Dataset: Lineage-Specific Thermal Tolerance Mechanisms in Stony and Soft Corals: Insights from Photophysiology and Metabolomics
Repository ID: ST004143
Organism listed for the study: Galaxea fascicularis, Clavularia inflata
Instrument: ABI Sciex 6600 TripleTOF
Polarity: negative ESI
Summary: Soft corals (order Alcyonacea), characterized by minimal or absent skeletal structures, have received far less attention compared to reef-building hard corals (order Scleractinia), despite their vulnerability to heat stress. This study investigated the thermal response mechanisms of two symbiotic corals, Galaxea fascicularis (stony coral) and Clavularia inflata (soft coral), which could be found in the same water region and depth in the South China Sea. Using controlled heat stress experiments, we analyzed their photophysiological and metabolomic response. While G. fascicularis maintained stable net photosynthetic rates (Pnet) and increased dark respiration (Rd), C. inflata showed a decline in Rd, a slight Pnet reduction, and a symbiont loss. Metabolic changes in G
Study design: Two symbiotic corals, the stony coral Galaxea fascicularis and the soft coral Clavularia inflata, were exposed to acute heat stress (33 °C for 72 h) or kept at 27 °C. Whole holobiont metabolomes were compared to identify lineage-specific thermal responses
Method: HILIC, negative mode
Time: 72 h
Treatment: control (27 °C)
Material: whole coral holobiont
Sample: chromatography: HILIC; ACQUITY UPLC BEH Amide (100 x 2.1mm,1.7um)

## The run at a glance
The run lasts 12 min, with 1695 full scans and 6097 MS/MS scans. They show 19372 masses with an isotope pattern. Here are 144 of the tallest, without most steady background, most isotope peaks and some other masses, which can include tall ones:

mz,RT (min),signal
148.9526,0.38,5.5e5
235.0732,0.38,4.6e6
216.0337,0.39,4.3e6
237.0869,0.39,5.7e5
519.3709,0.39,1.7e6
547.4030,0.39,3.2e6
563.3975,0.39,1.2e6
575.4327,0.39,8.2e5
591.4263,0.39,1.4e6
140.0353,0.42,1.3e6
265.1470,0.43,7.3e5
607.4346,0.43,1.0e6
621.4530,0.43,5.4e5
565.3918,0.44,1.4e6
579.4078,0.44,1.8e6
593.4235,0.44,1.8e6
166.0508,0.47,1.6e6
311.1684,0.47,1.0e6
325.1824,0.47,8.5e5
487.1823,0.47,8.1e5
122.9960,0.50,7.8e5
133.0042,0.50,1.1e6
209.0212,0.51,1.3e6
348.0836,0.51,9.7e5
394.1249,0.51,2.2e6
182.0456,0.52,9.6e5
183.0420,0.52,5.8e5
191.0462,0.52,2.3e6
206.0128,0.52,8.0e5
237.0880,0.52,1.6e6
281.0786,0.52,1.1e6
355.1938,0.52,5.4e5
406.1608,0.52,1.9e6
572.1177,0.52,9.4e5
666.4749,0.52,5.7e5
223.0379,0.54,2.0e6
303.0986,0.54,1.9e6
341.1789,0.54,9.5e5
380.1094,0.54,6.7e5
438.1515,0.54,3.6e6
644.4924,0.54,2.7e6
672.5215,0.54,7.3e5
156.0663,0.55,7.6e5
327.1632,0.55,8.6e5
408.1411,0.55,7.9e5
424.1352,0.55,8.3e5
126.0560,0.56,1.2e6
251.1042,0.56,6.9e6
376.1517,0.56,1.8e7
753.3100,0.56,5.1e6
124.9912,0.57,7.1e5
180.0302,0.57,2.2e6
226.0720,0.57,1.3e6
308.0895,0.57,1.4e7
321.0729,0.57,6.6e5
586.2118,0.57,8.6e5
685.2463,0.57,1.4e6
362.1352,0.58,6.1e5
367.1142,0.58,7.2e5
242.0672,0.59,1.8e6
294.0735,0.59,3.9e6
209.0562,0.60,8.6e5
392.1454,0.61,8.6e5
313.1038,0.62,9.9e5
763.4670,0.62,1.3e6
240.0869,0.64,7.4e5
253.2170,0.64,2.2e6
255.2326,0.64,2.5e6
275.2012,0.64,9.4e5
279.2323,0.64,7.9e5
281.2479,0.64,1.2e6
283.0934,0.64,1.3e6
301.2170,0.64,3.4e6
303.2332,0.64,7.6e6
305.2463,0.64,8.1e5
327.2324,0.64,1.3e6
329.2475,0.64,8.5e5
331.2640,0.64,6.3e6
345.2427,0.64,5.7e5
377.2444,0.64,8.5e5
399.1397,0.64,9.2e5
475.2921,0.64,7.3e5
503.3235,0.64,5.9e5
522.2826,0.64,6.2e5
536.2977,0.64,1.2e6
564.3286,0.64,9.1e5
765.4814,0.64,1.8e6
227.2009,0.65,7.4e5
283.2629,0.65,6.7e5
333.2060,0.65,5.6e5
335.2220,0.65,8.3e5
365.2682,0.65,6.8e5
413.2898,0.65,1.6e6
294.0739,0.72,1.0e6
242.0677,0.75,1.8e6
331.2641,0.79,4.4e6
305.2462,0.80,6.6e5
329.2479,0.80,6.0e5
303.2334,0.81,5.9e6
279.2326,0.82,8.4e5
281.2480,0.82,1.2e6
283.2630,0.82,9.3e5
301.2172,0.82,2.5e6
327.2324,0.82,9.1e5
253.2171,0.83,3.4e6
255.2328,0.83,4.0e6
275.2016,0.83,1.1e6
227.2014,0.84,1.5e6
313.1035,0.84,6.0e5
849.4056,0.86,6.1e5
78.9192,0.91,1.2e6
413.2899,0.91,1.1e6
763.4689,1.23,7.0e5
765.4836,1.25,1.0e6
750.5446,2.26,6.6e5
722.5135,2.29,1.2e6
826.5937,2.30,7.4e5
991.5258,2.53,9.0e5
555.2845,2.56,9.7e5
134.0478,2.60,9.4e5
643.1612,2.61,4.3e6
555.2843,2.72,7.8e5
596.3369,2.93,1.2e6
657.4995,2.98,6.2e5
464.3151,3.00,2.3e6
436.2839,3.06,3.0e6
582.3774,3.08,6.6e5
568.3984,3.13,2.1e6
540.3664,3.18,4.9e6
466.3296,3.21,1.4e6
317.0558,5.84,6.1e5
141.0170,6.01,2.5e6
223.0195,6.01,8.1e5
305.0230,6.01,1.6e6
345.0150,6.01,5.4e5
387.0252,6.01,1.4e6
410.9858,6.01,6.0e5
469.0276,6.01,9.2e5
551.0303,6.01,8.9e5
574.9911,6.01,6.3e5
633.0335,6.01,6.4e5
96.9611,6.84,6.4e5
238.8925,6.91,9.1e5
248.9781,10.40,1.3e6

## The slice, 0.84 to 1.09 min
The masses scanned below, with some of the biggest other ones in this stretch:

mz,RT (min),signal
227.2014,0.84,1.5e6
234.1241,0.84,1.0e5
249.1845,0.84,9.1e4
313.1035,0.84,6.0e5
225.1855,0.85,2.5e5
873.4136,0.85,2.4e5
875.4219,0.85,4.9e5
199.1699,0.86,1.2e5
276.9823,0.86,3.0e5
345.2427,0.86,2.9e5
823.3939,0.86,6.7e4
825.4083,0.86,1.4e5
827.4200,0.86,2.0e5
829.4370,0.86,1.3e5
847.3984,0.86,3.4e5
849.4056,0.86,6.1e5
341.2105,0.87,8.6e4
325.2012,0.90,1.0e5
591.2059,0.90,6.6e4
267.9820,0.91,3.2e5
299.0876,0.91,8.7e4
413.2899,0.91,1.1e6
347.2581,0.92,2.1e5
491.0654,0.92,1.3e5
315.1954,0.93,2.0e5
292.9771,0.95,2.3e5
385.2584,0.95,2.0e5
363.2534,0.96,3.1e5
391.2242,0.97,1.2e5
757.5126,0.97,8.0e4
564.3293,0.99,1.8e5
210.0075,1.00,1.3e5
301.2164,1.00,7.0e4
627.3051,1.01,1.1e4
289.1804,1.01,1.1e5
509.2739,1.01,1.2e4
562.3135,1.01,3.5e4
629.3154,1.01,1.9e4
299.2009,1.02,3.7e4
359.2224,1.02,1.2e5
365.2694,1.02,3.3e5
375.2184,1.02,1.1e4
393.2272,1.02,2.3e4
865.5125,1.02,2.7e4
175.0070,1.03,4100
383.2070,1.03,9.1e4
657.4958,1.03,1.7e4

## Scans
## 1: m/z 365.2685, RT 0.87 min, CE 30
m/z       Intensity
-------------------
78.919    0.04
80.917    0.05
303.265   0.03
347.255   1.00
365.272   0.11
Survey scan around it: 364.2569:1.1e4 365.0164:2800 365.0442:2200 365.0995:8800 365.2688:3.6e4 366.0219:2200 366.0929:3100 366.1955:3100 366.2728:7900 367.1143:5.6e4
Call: Likely formula C22H38O4 ([M-H]-, ion C22H37O4-). (p = 0.75).
Assigned peaks:
- 347.255 = C22H35O3- (loss of H2O)
- 365.272 = C22H37O4- precursor
Chance of each structure for C22H38O4 [M-H]-:
- 0.12 CCCCC(C)(C)C=CCC1C(O)CC(=O)C1CCCCCCC(=O)O
- 0.05 8,13-dimethylicosa-8,12-dienedioic acid, CC(=CCCC=C(C)CCCCCCC(=O)O)CCCCCCC(=O)O
- 0.83 not listed

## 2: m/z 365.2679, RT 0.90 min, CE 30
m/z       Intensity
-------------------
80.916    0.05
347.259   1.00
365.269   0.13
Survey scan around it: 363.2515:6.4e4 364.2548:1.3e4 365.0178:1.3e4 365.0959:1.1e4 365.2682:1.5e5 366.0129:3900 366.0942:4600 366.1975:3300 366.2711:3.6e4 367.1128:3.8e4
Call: Likely formula C22H38O4 ([M-H]-, ion C22H37O4-). (p = 0.75).
Assigned peaks:
- 347.259 = C22H35O3- (loss of H2O)
- 365.269 = C22H37O4- precursor
Chance of each structure for C22H38O4 [M-H]-:
- 0.12 CCCCC(C)(C)C=CCC1C(O)CC(=O)C1CCCCCCC(=O)O
- 0.05 8,13-dimethylicosa-8,12-dienedioic acid, CC(=CCCC=C(C)CCCCCCC(=O)O)CCCCCCC(=O)O
- 0.83 not listed

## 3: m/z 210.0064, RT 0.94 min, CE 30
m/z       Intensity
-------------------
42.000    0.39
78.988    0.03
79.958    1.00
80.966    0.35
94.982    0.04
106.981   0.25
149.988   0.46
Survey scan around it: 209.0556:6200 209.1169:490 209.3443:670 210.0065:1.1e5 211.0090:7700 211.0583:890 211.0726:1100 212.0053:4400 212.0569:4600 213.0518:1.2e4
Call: The ion is C5H8NO6S-. (p = 0.99). Likely class: Carboxylic acids and derivatives.
Assigned peaks:
- 42.000 = CNO-
- 80.966 = HO3S-
- 106.981 = C2H3O3S-
- 149.988 = C3H4NO4S- (loss of C2H4O2)

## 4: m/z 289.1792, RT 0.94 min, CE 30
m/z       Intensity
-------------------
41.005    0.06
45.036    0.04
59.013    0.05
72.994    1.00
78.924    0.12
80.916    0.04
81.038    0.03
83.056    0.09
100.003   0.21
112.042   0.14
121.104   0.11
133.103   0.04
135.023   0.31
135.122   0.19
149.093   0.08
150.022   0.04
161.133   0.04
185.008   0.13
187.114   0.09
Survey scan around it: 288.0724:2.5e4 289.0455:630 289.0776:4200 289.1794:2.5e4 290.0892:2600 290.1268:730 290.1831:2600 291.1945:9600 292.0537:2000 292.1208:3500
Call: A weak lead: FA 18:5;O, C18H26O3, [M-H]-. A better scan would help confirm this. (p = 0.72).
Assigned peaks:
- 45.036 = C2H5O-
- 59.013 = C2H3O2-
- 72.994 = C2HO3-
- 161.133 = C12H17-
- 187.114 = C13H15O-

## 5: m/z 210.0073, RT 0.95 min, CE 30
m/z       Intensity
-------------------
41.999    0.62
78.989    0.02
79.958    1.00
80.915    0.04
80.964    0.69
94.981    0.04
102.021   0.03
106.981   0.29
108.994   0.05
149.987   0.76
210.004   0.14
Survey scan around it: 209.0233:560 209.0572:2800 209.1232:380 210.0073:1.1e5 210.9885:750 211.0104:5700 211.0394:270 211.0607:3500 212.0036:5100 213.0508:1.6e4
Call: The ion is C5H8NO6S-. (p = 0.99).
Assigned peaks:
- 41.999 = CNO-
- 80.964 = HO3S-
- 106.981 = C2H3O3S-
- 149.987 = C3H4NO4S- (loss of C2H4O2)

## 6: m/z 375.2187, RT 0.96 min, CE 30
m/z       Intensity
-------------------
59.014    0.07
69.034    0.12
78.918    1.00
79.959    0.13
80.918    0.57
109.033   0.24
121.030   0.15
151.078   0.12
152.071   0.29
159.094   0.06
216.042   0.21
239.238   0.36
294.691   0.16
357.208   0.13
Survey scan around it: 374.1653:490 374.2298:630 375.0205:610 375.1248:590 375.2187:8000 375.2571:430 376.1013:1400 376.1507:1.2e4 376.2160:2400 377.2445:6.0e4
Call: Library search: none. Formula: undetermined. Precursor loses H2O to 357.208. By mass alone: 59.014 C2H3O2-.

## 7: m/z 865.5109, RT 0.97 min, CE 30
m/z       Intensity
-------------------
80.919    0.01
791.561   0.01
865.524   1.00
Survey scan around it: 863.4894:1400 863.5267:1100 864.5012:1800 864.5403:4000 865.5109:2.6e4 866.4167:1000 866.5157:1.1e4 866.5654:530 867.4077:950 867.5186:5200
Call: Best ion formula, uncertain: C42H79N2O12P2-. This ion alone may not settle the call.

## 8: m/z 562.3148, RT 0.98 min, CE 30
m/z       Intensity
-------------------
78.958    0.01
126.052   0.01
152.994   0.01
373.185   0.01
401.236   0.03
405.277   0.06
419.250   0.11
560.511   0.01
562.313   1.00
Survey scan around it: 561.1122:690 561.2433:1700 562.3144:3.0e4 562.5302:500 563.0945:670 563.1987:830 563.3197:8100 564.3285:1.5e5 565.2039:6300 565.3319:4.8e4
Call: Best ion formula, uncertain: C27H49NO9P-. A better scan would help confirm this.

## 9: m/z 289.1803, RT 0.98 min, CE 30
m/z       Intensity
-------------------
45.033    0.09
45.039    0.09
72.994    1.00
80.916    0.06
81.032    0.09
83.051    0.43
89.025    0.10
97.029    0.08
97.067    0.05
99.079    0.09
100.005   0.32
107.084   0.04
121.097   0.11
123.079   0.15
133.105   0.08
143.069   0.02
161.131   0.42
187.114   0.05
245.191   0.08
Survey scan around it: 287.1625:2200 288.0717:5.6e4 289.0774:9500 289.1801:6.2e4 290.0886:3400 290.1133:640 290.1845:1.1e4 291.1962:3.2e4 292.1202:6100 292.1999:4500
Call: The ion is C18H25O3-. A better scan would help confirm this. (p = 0.94).
Assigned peaks:
- 45.033 = C2H5O-
- 72.994 = C2HO3-
- 83.051 = C5H7O-
- 89.025 = C3H5O3-
- 97.029 = C5H5O2-
- 97.067 = C6H9O-
- 187.114 = C13H15O-
- 245.191 = C17H25O- (loss of CO2)

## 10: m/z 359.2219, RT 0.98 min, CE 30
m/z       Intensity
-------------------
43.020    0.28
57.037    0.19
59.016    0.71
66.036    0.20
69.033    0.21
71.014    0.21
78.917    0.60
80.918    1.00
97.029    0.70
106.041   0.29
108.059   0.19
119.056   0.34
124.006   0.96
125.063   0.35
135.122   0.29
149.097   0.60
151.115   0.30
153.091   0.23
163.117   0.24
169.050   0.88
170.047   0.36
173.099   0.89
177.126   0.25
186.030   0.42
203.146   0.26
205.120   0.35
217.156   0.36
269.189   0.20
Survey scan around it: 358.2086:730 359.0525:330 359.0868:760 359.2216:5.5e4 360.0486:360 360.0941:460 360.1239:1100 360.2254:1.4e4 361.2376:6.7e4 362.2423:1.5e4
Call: Best ion formula, uncertain: C22H31O4-. Much of the strong signal is not assigned to this ion.

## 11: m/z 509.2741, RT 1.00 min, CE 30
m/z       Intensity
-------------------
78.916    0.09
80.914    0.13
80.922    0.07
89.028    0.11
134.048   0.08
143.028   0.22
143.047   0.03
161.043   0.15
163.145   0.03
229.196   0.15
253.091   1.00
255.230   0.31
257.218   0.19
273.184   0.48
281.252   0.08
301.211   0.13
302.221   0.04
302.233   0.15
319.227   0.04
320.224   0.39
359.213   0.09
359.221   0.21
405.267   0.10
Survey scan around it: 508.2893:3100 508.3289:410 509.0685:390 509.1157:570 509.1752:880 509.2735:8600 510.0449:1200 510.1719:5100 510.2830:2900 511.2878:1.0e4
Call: Probably MGMG 18:5, C27H42O9, as [M-H]-. A better scan would help confirm this. (p = 0.74).
Assigned peaks:
- 229.196 = C17H25-
- 253.091 = C9H17O8-
- 273.184 = C18H25O2-
- 281.252 = C18H33O2-
- 319.227 = C20H31O3-
- 359.221 = C22H31O4-
- 405.267 = C24H37O5-

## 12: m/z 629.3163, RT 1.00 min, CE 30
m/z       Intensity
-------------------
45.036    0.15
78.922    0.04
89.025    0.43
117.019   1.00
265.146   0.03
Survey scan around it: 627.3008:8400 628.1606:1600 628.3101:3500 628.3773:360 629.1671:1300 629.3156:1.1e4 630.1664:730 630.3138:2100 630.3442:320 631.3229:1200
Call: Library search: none. Ranked ion formulas (unconfirmed): C31H49O13-, score 0.40. By mass alone: 45.036 C2H5O-.

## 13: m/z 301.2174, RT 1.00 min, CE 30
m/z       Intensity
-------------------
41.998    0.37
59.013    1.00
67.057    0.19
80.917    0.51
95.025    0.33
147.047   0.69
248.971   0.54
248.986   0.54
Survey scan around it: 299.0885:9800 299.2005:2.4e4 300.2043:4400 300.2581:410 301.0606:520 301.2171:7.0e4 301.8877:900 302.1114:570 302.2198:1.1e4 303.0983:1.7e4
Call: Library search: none. Formula: undetermined. By mass alone: 67.057 C5H7-, 59.013 C2H3O2-.

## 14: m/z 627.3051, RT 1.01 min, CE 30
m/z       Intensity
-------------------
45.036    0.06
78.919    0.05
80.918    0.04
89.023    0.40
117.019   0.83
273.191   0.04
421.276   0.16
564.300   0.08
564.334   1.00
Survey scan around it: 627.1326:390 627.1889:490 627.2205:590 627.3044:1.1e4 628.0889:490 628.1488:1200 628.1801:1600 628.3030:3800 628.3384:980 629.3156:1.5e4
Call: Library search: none. Formula: undetermined. By mass alone: 89.023 C3H5O3-, 45.036 C2H5O-.

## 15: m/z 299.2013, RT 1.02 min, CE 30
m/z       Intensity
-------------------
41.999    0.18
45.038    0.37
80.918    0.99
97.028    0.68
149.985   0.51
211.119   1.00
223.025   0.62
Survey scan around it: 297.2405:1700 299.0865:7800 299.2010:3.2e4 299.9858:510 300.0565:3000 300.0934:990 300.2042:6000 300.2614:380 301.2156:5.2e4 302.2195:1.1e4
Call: Best ion formula, uncertain: C20H27O2-. This ion alone may not settle the call. Much of the strong signal is not assigned to this ion.

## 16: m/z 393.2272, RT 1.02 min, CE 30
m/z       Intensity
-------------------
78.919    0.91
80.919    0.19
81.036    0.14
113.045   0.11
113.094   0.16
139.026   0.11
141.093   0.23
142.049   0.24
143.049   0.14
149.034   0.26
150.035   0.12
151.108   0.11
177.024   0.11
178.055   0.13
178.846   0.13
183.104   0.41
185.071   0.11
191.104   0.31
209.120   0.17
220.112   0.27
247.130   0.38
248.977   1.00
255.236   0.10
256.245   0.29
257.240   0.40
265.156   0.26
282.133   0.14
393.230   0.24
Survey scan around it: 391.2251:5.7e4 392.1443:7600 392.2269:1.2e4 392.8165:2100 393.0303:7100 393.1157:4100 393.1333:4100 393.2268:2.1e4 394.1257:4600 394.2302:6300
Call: Best ion formula, uncertain: C22H33O6-. This ion alone may not settle the call. Much of the strong signal is not assigned to this ion.

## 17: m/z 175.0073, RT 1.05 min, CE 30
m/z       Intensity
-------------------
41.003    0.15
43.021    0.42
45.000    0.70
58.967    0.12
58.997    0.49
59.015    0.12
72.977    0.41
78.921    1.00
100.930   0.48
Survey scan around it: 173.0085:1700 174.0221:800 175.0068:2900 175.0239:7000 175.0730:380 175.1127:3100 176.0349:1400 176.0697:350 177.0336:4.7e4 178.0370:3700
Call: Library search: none. Formula: undetermined. By mass alone: 59.015 C2H3O2-, 41.003 C2HO-. The spectrum may be mixed.

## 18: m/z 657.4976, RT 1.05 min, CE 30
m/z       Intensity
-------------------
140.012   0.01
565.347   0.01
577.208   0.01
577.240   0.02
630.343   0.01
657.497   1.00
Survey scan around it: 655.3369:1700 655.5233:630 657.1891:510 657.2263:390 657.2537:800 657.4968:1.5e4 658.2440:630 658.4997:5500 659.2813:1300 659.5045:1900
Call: Best ion formula, uncertain: C36H70N2O6P-. A better scan would help confirm this.

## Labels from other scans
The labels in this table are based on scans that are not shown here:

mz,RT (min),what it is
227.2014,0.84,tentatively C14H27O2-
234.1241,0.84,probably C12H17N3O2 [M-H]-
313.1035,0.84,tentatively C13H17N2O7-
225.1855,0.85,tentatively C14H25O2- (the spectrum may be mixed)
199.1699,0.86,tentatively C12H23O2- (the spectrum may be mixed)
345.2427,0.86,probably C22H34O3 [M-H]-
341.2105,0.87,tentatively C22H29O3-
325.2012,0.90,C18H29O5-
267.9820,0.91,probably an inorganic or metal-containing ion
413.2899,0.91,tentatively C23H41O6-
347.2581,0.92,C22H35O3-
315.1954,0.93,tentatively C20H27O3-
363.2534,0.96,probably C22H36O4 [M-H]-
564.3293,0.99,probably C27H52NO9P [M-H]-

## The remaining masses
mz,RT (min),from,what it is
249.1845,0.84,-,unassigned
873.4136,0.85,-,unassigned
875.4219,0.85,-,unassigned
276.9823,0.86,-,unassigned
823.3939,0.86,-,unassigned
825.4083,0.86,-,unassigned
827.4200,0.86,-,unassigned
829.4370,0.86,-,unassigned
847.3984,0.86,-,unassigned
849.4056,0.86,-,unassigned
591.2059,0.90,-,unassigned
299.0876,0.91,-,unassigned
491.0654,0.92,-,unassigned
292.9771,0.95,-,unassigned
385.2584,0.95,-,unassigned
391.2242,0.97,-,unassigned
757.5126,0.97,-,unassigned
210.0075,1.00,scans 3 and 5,C5H8NO6S-
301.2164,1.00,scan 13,unassigned
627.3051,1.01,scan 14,unassigned
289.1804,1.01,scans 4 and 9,"tentatively FA 18:5;O, C18H26O3 [M-H]-"
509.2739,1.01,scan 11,"likely MGMG 18:5, C27H42O9 [M-H]-"
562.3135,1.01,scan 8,tentatively C27H49NO9P-
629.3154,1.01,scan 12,unassigned
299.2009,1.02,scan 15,tentatively C20H27O2- (the spectrum may be mixed)
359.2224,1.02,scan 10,tentatively C22H31O4- (the spectrum may be mixed)
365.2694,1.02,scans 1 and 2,probably C22H38O4 [M-H]-
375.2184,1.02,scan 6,unassigned
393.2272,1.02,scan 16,tentatively C22H33O6- (the spectrum may be mixed)
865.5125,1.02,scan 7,tentatively C42H79N2O12P2-
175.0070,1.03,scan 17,unassigned
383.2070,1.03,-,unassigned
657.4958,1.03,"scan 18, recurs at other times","tentatively C36H70N2O6P- (perhaps background, or a peak's tail)"